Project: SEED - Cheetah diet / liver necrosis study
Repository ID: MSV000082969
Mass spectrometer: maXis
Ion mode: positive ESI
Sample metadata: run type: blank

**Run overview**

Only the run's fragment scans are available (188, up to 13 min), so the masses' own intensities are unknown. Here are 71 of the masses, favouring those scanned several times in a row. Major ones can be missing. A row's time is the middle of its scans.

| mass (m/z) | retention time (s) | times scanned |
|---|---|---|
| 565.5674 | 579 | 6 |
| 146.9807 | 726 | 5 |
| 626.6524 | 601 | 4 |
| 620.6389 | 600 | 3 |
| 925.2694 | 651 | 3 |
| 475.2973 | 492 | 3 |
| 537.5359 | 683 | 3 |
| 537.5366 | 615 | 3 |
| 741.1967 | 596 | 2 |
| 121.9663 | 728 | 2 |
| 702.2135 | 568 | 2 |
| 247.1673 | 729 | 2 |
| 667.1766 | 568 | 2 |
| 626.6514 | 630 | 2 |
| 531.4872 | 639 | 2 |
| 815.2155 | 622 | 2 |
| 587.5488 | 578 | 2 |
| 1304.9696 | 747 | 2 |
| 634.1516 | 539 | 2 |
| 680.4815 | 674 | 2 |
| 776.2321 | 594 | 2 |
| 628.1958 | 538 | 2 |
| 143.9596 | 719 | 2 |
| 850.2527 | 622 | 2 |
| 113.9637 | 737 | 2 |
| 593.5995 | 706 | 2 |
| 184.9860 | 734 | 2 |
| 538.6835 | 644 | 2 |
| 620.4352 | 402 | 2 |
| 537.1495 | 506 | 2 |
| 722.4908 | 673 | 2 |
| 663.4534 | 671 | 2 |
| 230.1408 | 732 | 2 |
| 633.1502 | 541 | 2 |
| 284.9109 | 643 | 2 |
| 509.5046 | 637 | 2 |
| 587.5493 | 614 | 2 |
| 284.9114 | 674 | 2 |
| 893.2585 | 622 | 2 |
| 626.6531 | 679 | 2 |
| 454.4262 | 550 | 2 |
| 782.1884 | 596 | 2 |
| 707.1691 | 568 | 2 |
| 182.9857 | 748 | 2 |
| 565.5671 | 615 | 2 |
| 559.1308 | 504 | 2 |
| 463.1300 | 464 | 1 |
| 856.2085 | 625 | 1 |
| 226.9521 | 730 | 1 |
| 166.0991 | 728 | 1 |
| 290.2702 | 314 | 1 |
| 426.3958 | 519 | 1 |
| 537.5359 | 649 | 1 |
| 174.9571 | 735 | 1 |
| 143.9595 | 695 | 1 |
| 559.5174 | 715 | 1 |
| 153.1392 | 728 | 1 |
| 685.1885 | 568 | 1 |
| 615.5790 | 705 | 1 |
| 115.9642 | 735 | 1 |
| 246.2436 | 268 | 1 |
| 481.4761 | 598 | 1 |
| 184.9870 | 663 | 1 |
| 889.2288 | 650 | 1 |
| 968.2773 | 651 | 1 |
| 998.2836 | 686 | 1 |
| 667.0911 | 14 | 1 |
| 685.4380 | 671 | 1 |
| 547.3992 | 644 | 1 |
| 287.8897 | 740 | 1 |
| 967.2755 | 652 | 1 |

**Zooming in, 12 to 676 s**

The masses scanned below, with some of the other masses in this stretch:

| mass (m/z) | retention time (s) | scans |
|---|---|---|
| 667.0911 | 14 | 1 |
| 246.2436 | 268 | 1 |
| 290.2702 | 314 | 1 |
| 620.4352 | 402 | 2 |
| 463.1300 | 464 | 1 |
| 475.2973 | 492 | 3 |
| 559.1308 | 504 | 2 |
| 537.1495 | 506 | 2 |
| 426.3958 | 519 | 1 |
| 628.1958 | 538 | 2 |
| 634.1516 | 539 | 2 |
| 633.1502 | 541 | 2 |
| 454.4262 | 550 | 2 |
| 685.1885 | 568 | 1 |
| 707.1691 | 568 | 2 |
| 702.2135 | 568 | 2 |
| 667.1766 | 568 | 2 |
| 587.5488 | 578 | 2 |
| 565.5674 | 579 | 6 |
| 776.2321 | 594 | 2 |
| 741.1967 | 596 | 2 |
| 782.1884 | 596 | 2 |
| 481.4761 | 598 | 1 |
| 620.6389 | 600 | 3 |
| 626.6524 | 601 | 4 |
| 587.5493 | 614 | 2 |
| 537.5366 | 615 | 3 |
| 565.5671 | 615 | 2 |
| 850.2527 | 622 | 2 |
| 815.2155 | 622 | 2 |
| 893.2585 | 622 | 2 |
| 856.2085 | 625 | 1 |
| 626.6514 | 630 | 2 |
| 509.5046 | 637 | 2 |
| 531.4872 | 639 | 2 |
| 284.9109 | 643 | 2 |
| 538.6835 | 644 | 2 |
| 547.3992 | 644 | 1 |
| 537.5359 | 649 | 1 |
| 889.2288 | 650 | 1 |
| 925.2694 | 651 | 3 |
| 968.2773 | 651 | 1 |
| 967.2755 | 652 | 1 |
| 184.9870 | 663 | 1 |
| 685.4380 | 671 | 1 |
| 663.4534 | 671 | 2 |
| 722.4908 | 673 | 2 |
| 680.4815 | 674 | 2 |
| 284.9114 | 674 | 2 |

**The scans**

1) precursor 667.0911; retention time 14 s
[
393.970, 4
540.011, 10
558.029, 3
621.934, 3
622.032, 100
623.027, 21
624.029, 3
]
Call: Reads as inorganic or metal-containing ion. This scan alone may not settle the call. (p = 0.55)

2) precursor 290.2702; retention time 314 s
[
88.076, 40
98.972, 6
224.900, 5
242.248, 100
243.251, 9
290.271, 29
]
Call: Tentative composition C16H36NO3+. (p = 0.60).
Chance of each structure for C16H32O3 [M+NH4]+: 16-hydroxypalmitic acid, O=C(O)CCCCCCCCCCCCCCCO (0.14) | none of these (0.86)
Annotated peaks: 88.076 C4H10NO+ | 242.248 C15H32NO+ (loss of CH4O2) | 290.271 C16H36NO3+ (precursor)

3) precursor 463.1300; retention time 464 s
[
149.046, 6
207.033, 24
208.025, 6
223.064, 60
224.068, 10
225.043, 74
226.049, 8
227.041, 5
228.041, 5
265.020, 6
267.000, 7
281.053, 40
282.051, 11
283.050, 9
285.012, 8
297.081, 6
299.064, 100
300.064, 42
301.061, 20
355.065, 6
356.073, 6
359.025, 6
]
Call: Formula: undetermined. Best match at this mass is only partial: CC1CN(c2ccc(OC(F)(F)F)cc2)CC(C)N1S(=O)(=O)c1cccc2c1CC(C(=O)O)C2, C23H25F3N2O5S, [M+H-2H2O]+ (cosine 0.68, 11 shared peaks).

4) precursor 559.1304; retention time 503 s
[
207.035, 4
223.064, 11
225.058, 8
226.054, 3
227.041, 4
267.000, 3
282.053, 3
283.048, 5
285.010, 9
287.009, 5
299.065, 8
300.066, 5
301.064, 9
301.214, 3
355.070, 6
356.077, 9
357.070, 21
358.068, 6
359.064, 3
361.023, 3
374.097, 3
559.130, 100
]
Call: Reads as siloxane background ion. This scan alone may not settle the call. (p = 0.93)

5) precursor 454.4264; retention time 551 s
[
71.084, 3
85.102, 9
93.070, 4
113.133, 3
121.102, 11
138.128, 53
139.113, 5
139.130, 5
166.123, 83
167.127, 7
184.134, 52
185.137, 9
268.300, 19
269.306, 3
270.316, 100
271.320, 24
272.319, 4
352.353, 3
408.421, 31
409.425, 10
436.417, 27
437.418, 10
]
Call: Tentatively 10-(octadecylamino)-10-oxodecanoic acid, CCCCCCCCCCCCCCCCCCNC(=O)CCCCCCCCC(=O)O or a related isomer (C28H55NO3, [M+H]+). (p = 0.69). Class: Fatty Acyls.
Annotated peaks: 85.102 C6H13+ | 93.070 C7H9+ | 121.102 C9H13+ | 138.128 C9H16N+ | 139.113 C9H15O+ | 166.123 C10H16NO+ | 268.300 C18H38N+ (loss of C10H18O3) | 270.316 C18H40N+ (loss of C10H16O3) | 408.421 C27H54NO+ (loss of CH2O2) | 436.417 C28H54NO2+ (loss of H2O)

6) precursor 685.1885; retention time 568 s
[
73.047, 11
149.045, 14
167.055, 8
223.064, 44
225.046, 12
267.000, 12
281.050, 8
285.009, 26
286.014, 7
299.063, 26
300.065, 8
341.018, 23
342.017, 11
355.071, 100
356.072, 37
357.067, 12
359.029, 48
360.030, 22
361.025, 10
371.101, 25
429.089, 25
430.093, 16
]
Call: Reads as siloxane background ion. (p = 0.95)

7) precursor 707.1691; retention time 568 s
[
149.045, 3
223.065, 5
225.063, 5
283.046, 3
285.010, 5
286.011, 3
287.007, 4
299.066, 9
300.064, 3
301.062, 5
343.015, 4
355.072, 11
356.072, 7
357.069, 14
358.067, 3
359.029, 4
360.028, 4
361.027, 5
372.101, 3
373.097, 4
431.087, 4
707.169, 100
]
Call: Reads as siloxane background ion. This scan alone may not settle the call. (p = 0.93)

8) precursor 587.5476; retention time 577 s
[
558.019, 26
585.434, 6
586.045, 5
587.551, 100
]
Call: The ion is C36H72N2NaO2+. Another ion of the same compound would help confirm this.

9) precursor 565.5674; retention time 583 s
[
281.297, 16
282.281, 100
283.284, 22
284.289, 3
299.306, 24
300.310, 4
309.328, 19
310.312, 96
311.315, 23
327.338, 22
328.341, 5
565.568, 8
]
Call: [M+H]+ of C36H72N2O2; probably N-[2-(hexadecanoylamino)ethyl]octadecanamide, CCCCCCCCCCCCCCCCCC(=O)NCCNC(=O)CCCCCCCCCCCCCCC or a near isomer. (p = 0.73). Class: Fatty Acyls.
Annotated peaks: 281.297 C18H37N2+ | 282.281 C18H36NO+ | 299.306 C18H39N2O+ | 309.328 C20H41N2+ | 310.312 C20H40NO+ | 327.338 C20H43N2O+ | 565.568 C36H73N2O2+ (precursor)

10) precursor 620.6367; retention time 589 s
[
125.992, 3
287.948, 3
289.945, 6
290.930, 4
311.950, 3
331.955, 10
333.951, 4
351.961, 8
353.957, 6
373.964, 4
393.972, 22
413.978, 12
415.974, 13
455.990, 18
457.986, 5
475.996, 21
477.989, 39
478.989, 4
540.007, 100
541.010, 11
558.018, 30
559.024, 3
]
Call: Reads as inorganic or metal-containing ion. (p = 0.80)

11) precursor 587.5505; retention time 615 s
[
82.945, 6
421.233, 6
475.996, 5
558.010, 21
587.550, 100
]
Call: Reads as inorganic or metal-containing ion. This scan alone may not settle the call. (p = 0.78)

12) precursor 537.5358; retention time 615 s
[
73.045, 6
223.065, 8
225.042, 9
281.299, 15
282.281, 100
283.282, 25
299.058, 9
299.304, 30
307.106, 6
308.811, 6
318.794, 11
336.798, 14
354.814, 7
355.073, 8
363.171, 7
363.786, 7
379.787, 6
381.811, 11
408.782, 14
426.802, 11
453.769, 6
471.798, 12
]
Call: The ion is C34H69N2O2+. This scan alone may not settle the call.

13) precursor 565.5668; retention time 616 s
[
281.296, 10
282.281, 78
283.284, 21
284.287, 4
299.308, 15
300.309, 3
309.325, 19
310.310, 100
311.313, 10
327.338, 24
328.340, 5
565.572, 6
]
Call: Tentative composition C36H73N2O2+. The call may need more than this one scan. (p = 0.83).
Chance of each structure for C36H72N2O2 [M+H]+: N-[2-(hexadecanoylamino)ethyl]octadecanamide, CCCCCCCCCCCCCCCCCC(=O)NCCNC(=O)CCCCCCCCCCCCCCC (0.11) | CCCCCCCCCCCCCCCC(=O)NCCN(CC)C(=O)CCCCCCCCCCCCCCC (in silico) (0.05) | none of these (0.84)
Annotated peaks: 281.296 C18H37N2+ | 309.325 C20H41N2+ | 310.310 C20H40NO+ | 327.338 C20H43N2O+ | 565.572 C36H73N2O2+ (precursor)

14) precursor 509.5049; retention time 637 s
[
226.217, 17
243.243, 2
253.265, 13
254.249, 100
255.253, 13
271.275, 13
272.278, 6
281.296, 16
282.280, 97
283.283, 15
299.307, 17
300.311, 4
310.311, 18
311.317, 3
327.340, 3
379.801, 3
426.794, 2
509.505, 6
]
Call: Tentatively N-[2-(tetradecanoylamino)ethyl]hexadecanamide, CCCCCCCCCCCCCCCC(=O)NCCNC(=O)CCCCCCCCCCCCC or a related isomer (C32H64N2O2, [M+H]+). (p = 0.50). Class: Fatty Acyls.
Annotated peaks: 226.217 C14H28NO+ | 253.265 C16H33N2+ | 254.249 C16H32NO+ | 271.275 C16H35N2O+ | 281.296 C18H37N2+ | 282.280 C18H36NO+ | 299.307 C18H39N2O+ | 310.311 C20H40NO+ (loss of C12H25NO) | 509.505 C32H65N2O2+ (precursor)

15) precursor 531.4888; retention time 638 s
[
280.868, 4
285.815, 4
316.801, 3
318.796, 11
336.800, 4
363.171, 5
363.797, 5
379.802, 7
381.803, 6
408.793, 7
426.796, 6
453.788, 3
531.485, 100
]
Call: Appears at about the same time as scan 14, and the two masses fit one molecule, C32H64N2O2, as [M+H]+ there and [M+Na]+ here. That would make the ion C32H64N2NaO2+.

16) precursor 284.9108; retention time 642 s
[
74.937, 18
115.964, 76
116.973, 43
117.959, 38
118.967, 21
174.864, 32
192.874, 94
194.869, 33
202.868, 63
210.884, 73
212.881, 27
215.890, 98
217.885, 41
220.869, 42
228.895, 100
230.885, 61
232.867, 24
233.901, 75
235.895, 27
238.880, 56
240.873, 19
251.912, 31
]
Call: Reads as inorganic or metal-containing ion. (p = 0.80)

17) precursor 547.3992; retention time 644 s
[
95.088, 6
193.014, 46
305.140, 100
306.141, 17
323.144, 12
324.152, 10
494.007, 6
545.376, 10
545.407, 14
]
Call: Ion C33H55O6+, likely [M+H]+ of C33H54O6; structure open. (p = 0.99). Class: Benzene and substituted derivatives.
Chance of each structure for C33H54O6 [M+H]+: Tris(2-ethylhexyl)trimellitate, CCCCC(CC)COC(=O)c1ccc(C(=O)OCC(CC)CCCC)c(C(=O)OCC(CC)CCCC)c1 (0.27) | trioctyl benzene-1,2,4-tricarboxylate, CCCCCCCCOC(=O)c1ccc(C(=O)OCCCCCCCC)c(C(=O)OCCCCCCCC)c1 (0.19) | tris(6-methylheptyl) benzene-1,2,4-tricarboxylate, CC(C)CCCCCOC(=O)c1ccc(C(=O)OCCCCCC(C)C)c(C(=O)OCCCCCC(C)C)c1 (0.05) | trioctan-2-yl benzene-1,2,4-tricarboxylate, CCCCCCC(C)OC(=O)c1ccc(C(=O)OC(C)CCCCCC)c(C(=O)OC(C)CCCCCC)c1 (0.04) | none of these (0.45)
Annotated peaks: 193.014 C9H5O5+ | 305.140 C17H21O5+

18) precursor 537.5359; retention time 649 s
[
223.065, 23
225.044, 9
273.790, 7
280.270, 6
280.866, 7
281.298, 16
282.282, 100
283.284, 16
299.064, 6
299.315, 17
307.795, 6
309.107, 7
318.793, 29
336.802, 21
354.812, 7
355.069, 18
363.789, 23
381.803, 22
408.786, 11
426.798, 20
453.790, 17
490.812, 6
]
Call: Tentative composition C34H69N2O2+. This scan alone may not settle the call. Much of the strong signal is not assigned to this ion.

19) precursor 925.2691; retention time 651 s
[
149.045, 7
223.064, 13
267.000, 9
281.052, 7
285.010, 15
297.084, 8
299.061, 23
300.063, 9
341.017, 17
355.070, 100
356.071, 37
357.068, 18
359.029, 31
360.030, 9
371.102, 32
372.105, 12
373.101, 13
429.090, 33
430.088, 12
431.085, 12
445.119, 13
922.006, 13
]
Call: Reads as siloxane background ion. (p = 0.95)

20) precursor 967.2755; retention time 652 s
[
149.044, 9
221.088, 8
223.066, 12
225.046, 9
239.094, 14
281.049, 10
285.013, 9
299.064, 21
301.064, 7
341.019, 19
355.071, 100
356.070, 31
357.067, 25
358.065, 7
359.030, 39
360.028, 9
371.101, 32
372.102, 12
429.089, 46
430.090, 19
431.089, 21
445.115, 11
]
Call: Reads as siloxane background ion. (p = 0.95)

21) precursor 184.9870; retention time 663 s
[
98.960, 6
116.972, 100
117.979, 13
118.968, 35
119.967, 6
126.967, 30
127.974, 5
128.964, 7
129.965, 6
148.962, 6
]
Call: Reads as inorganic or metal-containing ion. (p = 0.80)

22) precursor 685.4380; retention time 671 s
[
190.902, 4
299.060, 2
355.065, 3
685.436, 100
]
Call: Reads as siloxane background ion. This scan alone may not settle the call. (p = 0.93)

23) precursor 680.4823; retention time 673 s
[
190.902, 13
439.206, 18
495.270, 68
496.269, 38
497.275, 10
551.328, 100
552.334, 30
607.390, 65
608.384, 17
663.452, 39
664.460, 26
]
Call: Likely Tris(2,4-di-tert-butylphenyl)phosphate, CC(C)(C)c1ccc(OP(=O)(Oc2ccc(C(C)(C)C)cc2C(C)(C)C)Oc2ccc(C(C)(C)C)cc2C(C)(C)C)c(C(C)(C)C)c1 (C42H63O4P, [M+NH4]+). (p = 0.79). Class: Organic phosphoric acids and derivatives.
Chance of each structure for C42H63O4P [M+NH4]+: Tris(2,4-di-tert-butylphenyl)phosphate, CC(C)(C)c1ccc(OP(=O)(Oc2ccc(C(C)(C)C)cc2C(C)(C)C)Oc2ccc(C(C)(C)C)cc2C(C)(C)C)c(C(C)(C)C)c1 (0.79) | none of these (0.21)
Annotated peaks: 551.328 C34H48O4P+ (loss of C8H19N) | 607.390 C38H56O4P+ (loss of C4H11N) | 608.384 C37H55NO4P+ (loss of C5H12) | 663.452 C42H64O4P+ (loss of NH3) | 664.460 C42H65O4P+•

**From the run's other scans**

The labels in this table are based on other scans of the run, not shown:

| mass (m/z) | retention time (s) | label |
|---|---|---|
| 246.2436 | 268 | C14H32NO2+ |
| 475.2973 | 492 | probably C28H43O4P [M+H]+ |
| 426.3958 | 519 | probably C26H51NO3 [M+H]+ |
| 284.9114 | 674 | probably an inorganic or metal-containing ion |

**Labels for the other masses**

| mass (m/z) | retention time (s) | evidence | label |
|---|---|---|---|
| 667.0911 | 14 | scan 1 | probably an inorganic or metal-containing ion |
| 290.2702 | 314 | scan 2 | tentatively C16H36NO3+ |
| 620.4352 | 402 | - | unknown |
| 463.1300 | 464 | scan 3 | unknown |
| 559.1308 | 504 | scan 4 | probably a siloxane background ion |
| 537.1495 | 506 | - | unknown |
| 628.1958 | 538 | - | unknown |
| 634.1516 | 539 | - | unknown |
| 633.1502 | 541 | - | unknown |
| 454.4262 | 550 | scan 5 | tentatively 10-(octadecylamino)-10-oxodecanoic acid or an isomer, C28H55NO3 [M+H]+, usually a lab contaminant |
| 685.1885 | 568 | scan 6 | probably a siloxane background ion |
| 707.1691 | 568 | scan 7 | probably a siloxane background ion |
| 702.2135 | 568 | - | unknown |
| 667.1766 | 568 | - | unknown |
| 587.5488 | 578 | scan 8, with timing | probably [M+Na]+ of the molecule that gives 565.5674 (likely N-[2-(hexadecanoylamino)ethyl]octadecanamide or an isomer), usually a lab contaminant |
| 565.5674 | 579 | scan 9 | likely N-[2-(hexadecanoylamino)ethyl]octadecanamide or an isomer, C36H72N2O2 [M+H]+, usually a lab contaminant |
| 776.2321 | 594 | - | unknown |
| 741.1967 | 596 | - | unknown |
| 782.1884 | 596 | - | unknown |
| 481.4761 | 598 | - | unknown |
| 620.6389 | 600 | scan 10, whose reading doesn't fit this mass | unknown |
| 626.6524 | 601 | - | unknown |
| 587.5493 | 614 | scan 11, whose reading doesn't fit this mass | unknown |
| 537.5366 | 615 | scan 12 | probably C34H69N2O2+ |
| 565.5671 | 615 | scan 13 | tentatively C36H73N2O2+ |
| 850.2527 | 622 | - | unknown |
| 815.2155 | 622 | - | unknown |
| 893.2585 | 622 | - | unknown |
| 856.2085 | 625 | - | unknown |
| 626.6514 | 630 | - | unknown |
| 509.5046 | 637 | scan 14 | tentatively N-[2-(tetradecanoylamino)ethyl]hexadecanamide or an isomer, C32H64N2O2 [M+H]+, usually a lab contaminant |
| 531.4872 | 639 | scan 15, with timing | probably [M+Na]+ of the molecule that gives 509.5046 (C32H64N2O2), usually a lab contaminant |
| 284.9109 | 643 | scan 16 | probably an inorganic or metal-containing ion |
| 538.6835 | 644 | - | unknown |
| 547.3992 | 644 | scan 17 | probably C33H54O6 [M+H]+ |
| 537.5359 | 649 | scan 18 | tentatively C34H69N2O2+ (the spectrum may be mixed) |
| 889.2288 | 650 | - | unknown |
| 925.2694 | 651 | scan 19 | probably a siloxane background ion |
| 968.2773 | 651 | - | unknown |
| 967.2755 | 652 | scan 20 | probably a siloxane background ion |
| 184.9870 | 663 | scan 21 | probably an inorganic or metal-containing ion |
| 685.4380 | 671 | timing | probably [M+Na]+ of the molecule that gives 680.4815 (likely Tris(2,4-di-tert-butylphenyl)phosphate), usually a lab contaminant |
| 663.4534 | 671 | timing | probably [M+H]+ of the molecule that gives 680.4815 (likely Tris(2,4-di-tert-butylphenyl)phosphate), usually a lab contaminant |
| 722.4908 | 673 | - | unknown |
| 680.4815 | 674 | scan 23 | likely Tris(2,4-di-tert-butylphenyl)phosphate, C42H63O4P [M+NH4]+, usually a lab contaminant |

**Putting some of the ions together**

- At 579 s, 2 masses probably come from one molecule, likely N-[2-(hexadecanoylamino)ethyl]octadecanamide or an isomer (C36H72N2O2), usually a lab contaminant: 565.5674 [M+H]+ and 587.5488 [M+Na]+.
- At 637 s, 2 masses probably come from one molecule, tentatively N-[2-(tetradecanoylamino)ethyl]hexadecanamide or an isomer (C32H64N2O2), usually a lab contaminant: 509.5046 [M+H]+ and 531.4872 [M+Na]+.
- At 674 s, 3 masses probably come from one molecule, likely Tris(2,4-di-tert-butylphenyl)phosphate (C42H63O4P), usually a lab contaminant: 680.4815 [M+NH4]+, 663.4534 [M+H]+ and 685.4380 [M+Na]+.